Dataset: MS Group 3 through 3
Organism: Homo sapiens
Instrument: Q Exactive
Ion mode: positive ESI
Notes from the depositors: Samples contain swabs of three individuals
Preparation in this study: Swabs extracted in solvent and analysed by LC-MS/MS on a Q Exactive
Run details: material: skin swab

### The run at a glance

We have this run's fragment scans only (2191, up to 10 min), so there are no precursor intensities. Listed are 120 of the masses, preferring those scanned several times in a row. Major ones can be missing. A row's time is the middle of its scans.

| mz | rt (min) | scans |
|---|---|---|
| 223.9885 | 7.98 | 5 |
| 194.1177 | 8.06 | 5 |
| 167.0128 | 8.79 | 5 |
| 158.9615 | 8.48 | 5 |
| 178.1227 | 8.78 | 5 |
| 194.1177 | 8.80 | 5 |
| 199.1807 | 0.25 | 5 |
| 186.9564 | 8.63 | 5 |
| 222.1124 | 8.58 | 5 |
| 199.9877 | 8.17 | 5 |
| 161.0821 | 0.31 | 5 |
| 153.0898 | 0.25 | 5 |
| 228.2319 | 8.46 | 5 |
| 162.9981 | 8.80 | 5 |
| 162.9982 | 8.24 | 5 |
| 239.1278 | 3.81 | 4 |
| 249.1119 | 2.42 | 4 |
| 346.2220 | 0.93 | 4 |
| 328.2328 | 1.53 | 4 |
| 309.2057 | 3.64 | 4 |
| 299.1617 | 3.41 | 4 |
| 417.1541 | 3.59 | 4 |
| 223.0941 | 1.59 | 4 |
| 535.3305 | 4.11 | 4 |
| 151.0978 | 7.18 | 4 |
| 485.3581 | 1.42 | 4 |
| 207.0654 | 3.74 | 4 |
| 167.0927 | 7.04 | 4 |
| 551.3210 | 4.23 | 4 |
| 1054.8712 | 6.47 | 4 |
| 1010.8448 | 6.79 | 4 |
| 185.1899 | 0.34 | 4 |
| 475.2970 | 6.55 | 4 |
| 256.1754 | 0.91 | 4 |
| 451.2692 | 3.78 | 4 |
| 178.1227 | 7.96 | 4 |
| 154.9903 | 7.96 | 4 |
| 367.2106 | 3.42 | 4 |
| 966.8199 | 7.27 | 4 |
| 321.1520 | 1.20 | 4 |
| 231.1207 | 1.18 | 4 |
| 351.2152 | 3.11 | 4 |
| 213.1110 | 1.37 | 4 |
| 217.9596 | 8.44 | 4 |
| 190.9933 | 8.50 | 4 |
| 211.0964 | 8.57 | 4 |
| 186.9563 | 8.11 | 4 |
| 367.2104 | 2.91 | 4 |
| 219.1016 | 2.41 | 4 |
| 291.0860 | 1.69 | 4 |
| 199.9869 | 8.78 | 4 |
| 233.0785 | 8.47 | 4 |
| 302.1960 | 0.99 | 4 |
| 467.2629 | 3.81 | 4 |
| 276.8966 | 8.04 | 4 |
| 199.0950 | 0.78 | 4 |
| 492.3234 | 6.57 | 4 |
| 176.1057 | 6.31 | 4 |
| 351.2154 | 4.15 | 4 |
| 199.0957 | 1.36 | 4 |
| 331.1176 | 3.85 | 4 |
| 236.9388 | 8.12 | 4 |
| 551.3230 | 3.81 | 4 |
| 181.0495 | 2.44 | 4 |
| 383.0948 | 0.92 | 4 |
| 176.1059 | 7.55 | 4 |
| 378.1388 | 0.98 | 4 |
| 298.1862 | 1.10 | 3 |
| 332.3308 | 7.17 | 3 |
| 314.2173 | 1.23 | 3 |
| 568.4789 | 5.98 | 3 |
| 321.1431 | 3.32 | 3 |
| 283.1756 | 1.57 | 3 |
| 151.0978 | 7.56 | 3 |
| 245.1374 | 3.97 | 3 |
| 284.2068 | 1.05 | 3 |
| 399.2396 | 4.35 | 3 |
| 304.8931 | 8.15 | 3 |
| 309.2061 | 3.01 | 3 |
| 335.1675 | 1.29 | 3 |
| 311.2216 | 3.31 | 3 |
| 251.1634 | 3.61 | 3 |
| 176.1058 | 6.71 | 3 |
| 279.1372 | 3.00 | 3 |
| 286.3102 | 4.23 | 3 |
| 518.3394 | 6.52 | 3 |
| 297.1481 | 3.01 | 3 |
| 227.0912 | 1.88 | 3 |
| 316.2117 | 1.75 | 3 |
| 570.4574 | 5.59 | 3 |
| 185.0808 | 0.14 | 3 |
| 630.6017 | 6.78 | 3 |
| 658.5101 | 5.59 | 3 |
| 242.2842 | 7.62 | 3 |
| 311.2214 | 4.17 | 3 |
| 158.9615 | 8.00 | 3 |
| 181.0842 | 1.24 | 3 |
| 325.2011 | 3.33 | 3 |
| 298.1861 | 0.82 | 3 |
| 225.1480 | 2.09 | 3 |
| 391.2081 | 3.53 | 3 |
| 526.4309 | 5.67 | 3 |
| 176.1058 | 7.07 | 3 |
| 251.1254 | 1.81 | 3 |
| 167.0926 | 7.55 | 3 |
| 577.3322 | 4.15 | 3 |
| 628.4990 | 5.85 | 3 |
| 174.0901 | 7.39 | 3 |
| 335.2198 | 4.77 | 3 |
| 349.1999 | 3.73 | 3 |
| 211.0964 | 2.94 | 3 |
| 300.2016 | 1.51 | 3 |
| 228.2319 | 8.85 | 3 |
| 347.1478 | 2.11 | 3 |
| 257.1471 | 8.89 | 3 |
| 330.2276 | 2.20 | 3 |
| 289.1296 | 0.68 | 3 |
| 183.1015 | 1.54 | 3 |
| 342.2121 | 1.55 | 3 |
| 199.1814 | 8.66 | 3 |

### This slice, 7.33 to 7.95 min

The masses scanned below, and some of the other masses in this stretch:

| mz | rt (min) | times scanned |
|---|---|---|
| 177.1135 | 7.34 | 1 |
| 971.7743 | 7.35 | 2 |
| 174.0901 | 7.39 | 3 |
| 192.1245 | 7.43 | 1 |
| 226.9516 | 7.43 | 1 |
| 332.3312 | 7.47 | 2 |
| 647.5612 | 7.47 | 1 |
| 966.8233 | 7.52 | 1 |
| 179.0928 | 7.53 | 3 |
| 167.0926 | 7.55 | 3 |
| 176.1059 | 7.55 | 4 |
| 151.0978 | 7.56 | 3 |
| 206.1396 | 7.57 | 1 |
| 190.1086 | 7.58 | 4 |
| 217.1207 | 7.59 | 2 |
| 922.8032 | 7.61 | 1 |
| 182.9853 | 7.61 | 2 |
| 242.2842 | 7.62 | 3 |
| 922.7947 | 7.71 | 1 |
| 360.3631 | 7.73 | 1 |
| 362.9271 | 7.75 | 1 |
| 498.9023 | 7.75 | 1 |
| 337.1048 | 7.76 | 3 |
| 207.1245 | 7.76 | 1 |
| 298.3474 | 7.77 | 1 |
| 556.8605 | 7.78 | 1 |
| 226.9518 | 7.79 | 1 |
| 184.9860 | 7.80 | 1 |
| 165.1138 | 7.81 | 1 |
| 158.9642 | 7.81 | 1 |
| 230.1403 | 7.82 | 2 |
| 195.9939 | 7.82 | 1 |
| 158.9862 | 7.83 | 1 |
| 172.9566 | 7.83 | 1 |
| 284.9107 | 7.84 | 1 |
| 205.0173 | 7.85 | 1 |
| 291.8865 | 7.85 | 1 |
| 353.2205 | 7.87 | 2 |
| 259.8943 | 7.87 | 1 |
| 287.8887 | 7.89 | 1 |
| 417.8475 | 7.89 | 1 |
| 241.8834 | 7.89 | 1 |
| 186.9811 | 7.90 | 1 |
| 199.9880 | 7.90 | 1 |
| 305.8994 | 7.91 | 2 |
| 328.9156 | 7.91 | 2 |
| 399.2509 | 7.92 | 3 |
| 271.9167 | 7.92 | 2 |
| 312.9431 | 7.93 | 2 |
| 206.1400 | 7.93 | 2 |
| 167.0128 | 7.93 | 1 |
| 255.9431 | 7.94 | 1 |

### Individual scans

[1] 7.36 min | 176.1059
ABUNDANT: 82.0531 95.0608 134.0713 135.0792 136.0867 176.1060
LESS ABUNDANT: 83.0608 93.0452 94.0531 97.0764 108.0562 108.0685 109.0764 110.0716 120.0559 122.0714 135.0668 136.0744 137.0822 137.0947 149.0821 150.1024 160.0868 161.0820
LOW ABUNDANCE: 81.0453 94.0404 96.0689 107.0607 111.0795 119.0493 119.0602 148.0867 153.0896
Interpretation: Tentative composition C11H14NO+. This spectrum alone may not be enough to confirm it.

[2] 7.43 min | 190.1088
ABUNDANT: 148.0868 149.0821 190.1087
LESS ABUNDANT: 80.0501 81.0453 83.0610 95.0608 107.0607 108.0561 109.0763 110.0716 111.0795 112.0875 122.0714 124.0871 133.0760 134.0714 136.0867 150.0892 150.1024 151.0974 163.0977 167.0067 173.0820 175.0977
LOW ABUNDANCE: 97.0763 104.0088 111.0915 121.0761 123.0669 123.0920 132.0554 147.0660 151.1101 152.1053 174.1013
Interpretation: The ion is C9H12N5+.
Peak assignments: m/z 80.0501 C5H6N+ | m/z 81.0453 C4H5N2+ | m/z 83.0610 C4H7N2+ | m/z 95.0608 C5H7N2+ | m/z 97.0763 C5H9N2+ | m/z 107.0607 C6H7N2+ | m/z 108.0561 C5H6N3+ | m/z 109.0763 C6H9N2+ | m/z 110.0716 C5H8N3+ | m/z 112.0875 C5H10N3+ | m/z 122.0714 C6H8N3+ | m/z 124.0871 C6H10N3+ | m/z 134.0714 C7H8N3+ | m/z 136.0867 C7H10N3+ | m/z 147.0660 C7H7N4+ | m/z 148.0868 C8H10N3+ | m/z 149.0821 C7H9N4+ | m/z 150.0892 C7H10N4+• | m/z 150.1024 C8H12N3+ | m/z 151.0974 C7H11N4+ | m/z 163.0977 C8H11N4+ | m/z 173.0820 C9H9N4+ | m/z 190.1087 C9H12N5+ (precursor)

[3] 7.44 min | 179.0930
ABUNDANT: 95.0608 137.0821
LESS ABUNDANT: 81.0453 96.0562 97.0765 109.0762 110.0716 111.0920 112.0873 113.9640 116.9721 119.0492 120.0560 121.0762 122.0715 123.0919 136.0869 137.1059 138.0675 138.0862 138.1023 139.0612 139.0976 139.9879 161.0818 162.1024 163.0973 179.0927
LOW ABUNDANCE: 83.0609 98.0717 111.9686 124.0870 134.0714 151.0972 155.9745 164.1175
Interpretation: Likely formula C8H10N4O ([M+H]+, ion C8H11N4O+).
Peak assignments: m/z 81.0453 C4H5N2+ | m/z 83.0609 C4H7N2+ | m/z 95.0608 C5H7N2+ | m/z 96.0562 C4H6N3+ | m/z 97.0765 C5H9N2+ | m/z 98.0717 C4H8N3+ | m/z 109.0762 C6H9N2+ | m/z 110.0716 C5H8N3+ | m/z 111.0920 C6H11N2+ | m/z 112.0873 C5H10N3+ | m/z 120.0560 C6H6N3+ | m/z 121.0762 C7H9N2+ | m/z 122.0715 C6H8N3+ | m/z 123.0919 C7H11N2+ | m/z 124.0870 C6H10N3+ | m/z 136.0869 C7H10N3+ | m/z 137.0821 C6H9N4+ | m/z 139.0612 C5H7N4O+ | m/z 151.0972 C7H11N4+ | m/z 161.0818 C8H9N4+ | m/z 179.0927 C8H11N4O+ (precursor)

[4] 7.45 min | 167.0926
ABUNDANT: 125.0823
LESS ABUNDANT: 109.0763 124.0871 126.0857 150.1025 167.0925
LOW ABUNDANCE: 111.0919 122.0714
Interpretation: Likely formula C7H10N4O ([M+H]+, ion C7H11N4O+). Class: Organonitrogen compounds.
Peak assignments: m/z 109.0763 C6H9N2+ | m/z 111.0919 C6H11N2+ | m/z 124.0871 C6H10N3+ | m/z 125.0823 C5H9N4+ | m/z 167.0925 C7H11N4O+ (precursor)
Structure candidates for C7H10N4O [M+H]+, most likely first: CC(=O)Nc1nc(C)nc(C)n1 (in silico) 0.06 | CC(=O)Nc1nnc(C)c(C)n1 (in silico) 0.05 | N-[6-(methylamino)pyrimidin-4-yl]acetamide, CNc1cc(NC(C)=O)ncn1 0.04 | other 0.85

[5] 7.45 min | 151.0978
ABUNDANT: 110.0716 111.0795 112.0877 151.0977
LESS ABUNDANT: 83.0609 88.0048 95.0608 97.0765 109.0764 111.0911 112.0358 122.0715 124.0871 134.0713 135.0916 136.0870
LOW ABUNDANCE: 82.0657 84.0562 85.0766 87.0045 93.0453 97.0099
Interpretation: The ion is C7H11N4+.
Peak assignments: m/z 83.0609 C4H7N2+ | m/z 84.0562 C3H6N3+ | m/z 85.0766 C4H9N2+ | m/z 95.0608 C5H7N2+ | m/z 97.0765 C5H9N2+ | m/z 109.0764 C6H9N2+ | m/z 110.0716 C5H8N3+ | m/z 111.0911 C6H11N2+ | m/z 112.0877 C5H10N3+ | m/z 122.0715 C6H8N3+ | m/z 124.0871 C6H10N3+ | m/z 134.0713 C7H8N3+ | m/z 151.0977 C7H11N4+ (precursor)

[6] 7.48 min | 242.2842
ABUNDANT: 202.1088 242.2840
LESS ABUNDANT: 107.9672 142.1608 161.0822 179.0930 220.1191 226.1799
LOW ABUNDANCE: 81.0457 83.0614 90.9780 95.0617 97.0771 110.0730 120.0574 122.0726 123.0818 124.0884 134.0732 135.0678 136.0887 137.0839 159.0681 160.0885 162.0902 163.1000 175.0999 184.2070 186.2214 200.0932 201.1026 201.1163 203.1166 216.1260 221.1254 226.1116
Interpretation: Tentative composition C16H36N+.

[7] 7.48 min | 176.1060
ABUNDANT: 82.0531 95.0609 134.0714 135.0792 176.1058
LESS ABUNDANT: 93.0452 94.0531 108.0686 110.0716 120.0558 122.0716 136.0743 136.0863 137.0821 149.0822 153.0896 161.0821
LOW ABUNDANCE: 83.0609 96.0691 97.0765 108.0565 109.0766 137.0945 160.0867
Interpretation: Tentative composition C11H14NO+. This spectrum alone may not be enough to confirm it.

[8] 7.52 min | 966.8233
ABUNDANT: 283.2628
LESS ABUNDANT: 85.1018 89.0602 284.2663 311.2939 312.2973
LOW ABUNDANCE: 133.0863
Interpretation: By mass alone: 89.0602 C4H9O2+, 85.1018 C6H13+.

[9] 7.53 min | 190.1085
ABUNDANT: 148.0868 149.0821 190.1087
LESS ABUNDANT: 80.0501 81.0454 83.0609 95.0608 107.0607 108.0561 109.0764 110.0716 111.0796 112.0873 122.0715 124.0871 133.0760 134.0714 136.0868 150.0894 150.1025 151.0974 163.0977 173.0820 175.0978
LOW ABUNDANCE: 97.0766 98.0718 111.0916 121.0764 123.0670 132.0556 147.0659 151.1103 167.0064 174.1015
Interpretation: The ion is C9H12N5+.
Peak assignments: m/z 80.0501 C5H6N+ | m/z 81.0454 C4H5N2+ | m/z 83.0609 C4H7N2+ | m/z 95.0608 C5H7N2+ | m/z 97.0766 C5H9N2+ | m/z 107.0607 C6H7N2+ | m/z 108.0561 C5H6N3+ | m/z 109.0764 C6H9N2+ | m/z 110.0716 C5H8N3+ | m/z 112.0873 C5H10N3+ | m/z 122.0715 C6H8N3+ | m/z 124.0871 C6H10N3+ | m/z 132.0556 C7H6N3+ | m/z 134.0714 C7H8N3+ | m/z 136.0868 C7H10N3+ | m/z 148.0868 C8H10N3+ | m/z 149.0821 C7H9N4+ | m/z 150.0894 C7H10N4+• | m/z 150.1025 C8H12N3+ | m/z 151.0974 C7H11N4+ | m/z 163.0977 C8H11N4+ | m/z 173.0820 C9H9N4+ | m/z 190.1087 C9H12N5+ (precursor)

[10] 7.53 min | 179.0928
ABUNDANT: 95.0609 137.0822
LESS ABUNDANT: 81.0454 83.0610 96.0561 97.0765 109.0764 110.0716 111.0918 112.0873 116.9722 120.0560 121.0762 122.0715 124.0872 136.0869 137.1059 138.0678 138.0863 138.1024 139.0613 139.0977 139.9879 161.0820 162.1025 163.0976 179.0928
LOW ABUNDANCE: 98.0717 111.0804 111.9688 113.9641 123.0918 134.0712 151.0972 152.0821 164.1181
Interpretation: Likely formula C8H10N4O ([M+H]+, ion C8H11N4O+).
Peak assignments: m/z 81.0454 C4H5N2+ | m/z 83.0610 C4H7N2+ | m/z 95.0609 C5H7N2+ | m/z 96.0561 C4H6N3+ | m/z 97.0765 C5H9N2+ | m/z 98.0717 C4H8N3+ | m/z 109.0764 C6H9N2+ | m/z 110.0716 C5H8N3+ | m/z 111.0918 C6H11N2+ | m/z 112.0873 C5H10N3+ | m/z 120.0560 C6H6N3+ | m/z 121.0762 C7H9N2+ | m/z 122.0715 C6H8N3+ | m/z 123.0918 C7H11N2+ | m/z 124.0872 C6H10N3+ | m/z 134.0712 C7H8N3+ | m/z 136.0869 C7H10N3+ | m/z 137.0822 C6H9N4+ | m/z 139.0613 C5H7N4O+ | m/z 152.0821 C7H10N3O+ | m/z 161.0820 C8H9N4+ | m/z 179.0928 C8H11N4O+ (precursor)

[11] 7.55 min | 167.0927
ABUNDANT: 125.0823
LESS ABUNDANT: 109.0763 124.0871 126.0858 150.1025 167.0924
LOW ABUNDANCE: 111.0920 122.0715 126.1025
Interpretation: Likely formula C7H10N4O ([M+H]+, ion C7H11N4O+). Class: Organonitrogen compounds.
Peak assignments: m/z 109.0763 C6H9N2+ | m/z 124.0871 C6H10N3+ | m/z 125.0823 C5H9N4+ | m/z 167.0924 C7H11N4O+ (precursor)
Structure candidates for C7H10N4O [M+H]+, most likely first: CC(=O)Nc1nc(C)nc(C)n1 (in silico) 0.06 | CC(=O)Nc1nnc(C)c(C)n1 (in silico) 0.05 | N-[6-(methylamino)pyrimidin-4-yl]acetamide, CNc1cc(NC(C)=O)ncn1 0.04 | other 0.85

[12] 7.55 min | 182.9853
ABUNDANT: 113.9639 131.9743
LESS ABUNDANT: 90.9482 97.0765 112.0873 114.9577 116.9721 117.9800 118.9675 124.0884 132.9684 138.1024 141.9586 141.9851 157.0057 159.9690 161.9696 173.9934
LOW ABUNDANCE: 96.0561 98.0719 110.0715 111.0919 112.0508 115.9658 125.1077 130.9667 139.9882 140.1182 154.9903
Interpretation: Reads as inorganic or metal-containing ion.

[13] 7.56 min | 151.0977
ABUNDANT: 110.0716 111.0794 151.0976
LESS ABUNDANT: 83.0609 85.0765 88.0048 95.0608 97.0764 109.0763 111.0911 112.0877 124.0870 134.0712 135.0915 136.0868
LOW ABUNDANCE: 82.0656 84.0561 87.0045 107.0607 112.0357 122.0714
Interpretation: The ion is C7H11N4+.
Peak assignments: m/z 83.0609 C4H7N2+ | m/z 84.0561 C3H6N3+ | m/z 85.0765 C4H9N2+ | m/z 95.0608 C5H7N2+ | m/z 97.0764 C5H9N2+ | m/z 109.0763 C6H9N2+ | m/z 110.0716 C5H8N3+ | m/z 111.0911 C6H11N2+ | m/z 112.0877 C5H10N3+ | m/z 122.0714 C6H8N3+ | m/z 124.0870 C6H10N3+ | m/z 134.0712 C7H8N3+ | m/z 151.0976 C7H11N4+ (precursor)

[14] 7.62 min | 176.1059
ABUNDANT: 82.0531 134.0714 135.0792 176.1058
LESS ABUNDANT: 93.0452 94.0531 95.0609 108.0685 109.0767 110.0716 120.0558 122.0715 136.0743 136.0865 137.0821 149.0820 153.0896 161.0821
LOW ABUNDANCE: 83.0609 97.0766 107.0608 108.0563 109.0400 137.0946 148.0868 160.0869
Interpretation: Tentative composition C11H14NO+. This spectrum alone may not be enough to confirm it.

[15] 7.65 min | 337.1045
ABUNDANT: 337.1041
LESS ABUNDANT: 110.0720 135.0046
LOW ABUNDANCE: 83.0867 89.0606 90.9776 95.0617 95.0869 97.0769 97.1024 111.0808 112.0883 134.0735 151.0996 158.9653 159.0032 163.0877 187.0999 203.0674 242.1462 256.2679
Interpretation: Tentative composition C18H18NaO5+.

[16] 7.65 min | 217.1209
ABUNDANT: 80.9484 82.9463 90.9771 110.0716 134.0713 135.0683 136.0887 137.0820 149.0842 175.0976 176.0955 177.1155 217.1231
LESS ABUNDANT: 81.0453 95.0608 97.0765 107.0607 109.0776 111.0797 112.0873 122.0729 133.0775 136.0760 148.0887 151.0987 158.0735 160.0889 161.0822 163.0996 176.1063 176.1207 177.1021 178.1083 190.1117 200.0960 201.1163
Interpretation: By mass alone: 134.0713 C7H8N3+, 97.0765 C5H9N2+, 95.0608 C5H7N2+, 81.0453 C4H5N2+.

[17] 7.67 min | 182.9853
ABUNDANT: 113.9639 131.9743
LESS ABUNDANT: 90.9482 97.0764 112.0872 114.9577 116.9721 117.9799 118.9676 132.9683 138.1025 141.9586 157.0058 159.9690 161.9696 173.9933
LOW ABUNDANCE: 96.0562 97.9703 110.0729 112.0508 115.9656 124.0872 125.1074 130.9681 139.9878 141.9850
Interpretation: Reads as inorganic or metal-containing ion.

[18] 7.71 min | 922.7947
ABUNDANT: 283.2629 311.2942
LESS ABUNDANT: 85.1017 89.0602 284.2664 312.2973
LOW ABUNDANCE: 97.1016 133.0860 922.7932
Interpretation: By mass alone: 89.0602 C4H9O2+, 85.1017 C6H13+.

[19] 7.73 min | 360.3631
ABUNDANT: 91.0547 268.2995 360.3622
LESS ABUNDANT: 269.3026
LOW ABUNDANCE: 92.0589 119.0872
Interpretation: [M]+ of C25H46N: Cetalkonium, CCCCCCCCCCCCCCCC[N+](C)(C)Cc1ccccc1, or an isomer much like it. Class: Benzene and substituted derivatives.
Peak assignments: m/z 91.0547 C7H7+ | m/z 268.2995 C18H38N+ | m/z 360.3622 C25H46N+ (precursor)

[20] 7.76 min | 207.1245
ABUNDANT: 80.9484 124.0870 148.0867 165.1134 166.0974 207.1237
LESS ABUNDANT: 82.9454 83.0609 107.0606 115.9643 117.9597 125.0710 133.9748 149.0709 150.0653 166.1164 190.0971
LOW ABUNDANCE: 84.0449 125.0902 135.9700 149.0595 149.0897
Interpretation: The ion is C10H15N4O+.
Peak assignments: m/z 83.0609 C4H7N2+ | m/z 84.0449 C4H6NO+ | m/z 107.0606 C6H7N2+ | m/z 124.0870 C6H10N3+ | m/z 125.0710 C6H9N2O+ | m/z 148.0867 C8H10N3+ | m/z 149.0709 C8H9N2O+ | m/z 150.0653 C7H8N3O+ | m/z 165.1134 C8H13N4+ | m/z 166.0974 C8H12N3O+ | m/z 190.0971 C10H12N3O+ | m/z 207.1237 C10H15N4O+ (precursor)

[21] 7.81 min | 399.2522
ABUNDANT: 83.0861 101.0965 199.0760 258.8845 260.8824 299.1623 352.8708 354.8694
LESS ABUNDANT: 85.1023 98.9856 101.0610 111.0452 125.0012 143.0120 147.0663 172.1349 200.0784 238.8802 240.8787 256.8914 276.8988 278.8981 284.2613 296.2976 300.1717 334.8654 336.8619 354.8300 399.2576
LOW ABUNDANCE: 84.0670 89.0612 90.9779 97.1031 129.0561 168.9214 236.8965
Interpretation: The ion is C18H40O7P+. A better scan would help confirm this. Some main peaks are unassigned, so the spectrum may be mixed.

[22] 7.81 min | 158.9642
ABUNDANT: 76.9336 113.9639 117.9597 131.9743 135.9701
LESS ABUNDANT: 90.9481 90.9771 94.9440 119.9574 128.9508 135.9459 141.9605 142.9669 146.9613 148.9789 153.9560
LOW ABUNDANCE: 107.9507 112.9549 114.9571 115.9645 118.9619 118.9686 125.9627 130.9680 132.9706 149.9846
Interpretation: Reads as salt cluster ion.

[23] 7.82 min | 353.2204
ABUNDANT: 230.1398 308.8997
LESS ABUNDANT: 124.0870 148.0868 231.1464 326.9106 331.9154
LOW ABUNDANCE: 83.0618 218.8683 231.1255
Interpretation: Reads as magnesium adduct ion (MgC13H35N3O4S+).

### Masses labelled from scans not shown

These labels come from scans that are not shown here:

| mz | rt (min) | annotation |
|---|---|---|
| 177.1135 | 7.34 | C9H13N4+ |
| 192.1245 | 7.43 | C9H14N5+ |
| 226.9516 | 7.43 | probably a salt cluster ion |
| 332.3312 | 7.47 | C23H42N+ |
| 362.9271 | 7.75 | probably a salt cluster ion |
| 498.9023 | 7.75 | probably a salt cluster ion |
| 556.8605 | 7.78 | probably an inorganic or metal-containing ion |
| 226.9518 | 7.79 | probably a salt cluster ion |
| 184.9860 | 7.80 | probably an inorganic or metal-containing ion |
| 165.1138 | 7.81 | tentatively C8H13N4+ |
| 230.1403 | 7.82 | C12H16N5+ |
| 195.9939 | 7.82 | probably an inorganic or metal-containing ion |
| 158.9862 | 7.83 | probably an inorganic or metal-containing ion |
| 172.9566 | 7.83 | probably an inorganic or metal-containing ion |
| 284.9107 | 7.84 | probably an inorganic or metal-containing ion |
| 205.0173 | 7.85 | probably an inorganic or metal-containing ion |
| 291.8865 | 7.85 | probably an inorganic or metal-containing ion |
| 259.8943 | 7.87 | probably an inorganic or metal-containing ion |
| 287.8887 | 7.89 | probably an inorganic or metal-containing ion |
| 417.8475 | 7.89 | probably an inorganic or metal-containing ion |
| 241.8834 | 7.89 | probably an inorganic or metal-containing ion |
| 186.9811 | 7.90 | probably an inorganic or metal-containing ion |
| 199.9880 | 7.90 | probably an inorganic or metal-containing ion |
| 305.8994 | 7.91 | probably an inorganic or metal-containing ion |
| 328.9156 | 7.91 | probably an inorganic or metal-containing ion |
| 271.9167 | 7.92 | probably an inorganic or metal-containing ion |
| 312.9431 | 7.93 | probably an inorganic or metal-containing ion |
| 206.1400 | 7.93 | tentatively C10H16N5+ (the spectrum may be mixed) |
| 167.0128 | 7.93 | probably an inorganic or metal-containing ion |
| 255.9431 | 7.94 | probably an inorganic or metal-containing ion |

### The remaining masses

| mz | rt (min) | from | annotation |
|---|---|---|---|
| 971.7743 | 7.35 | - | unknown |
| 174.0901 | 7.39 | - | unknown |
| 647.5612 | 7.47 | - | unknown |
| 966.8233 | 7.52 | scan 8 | unknown |
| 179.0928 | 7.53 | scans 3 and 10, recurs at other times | probably C8H10N4O [M+H]+ (perhaps background, or a peak's tail) |
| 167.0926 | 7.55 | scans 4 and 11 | probably C7H10N4O [M+H]+ |
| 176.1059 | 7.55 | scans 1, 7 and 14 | tentatively C11H14NO+ |
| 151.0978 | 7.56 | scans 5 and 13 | C7H11N4+ |
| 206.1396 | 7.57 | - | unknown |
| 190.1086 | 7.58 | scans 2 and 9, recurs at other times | C9H12N5+ (perhaps background, or a peak's tail) |
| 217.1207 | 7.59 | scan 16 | unknown |
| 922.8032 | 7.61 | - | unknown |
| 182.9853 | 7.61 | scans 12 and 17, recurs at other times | probably an inorganic or metal-containing ion (perhaps background, or a peak's tail) |
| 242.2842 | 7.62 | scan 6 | tentatively C16H36N+ |
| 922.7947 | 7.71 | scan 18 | unknown |
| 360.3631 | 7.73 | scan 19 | Cetalkonium or an isomer, C25H46N [M]+, usually a lab contaminant |
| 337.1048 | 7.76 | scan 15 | tentatively C18H18NaO5+ |
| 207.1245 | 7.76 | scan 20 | C10H15N4O+ |
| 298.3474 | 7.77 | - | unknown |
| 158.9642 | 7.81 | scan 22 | probably a salt cluster ion |
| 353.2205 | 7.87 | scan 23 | probably a magnesium adduct ion |
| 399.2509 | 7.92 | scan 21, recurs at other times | probably C18H40O7P+ (the spectrum may be mixed) (perhaps background, or a peak's tail) |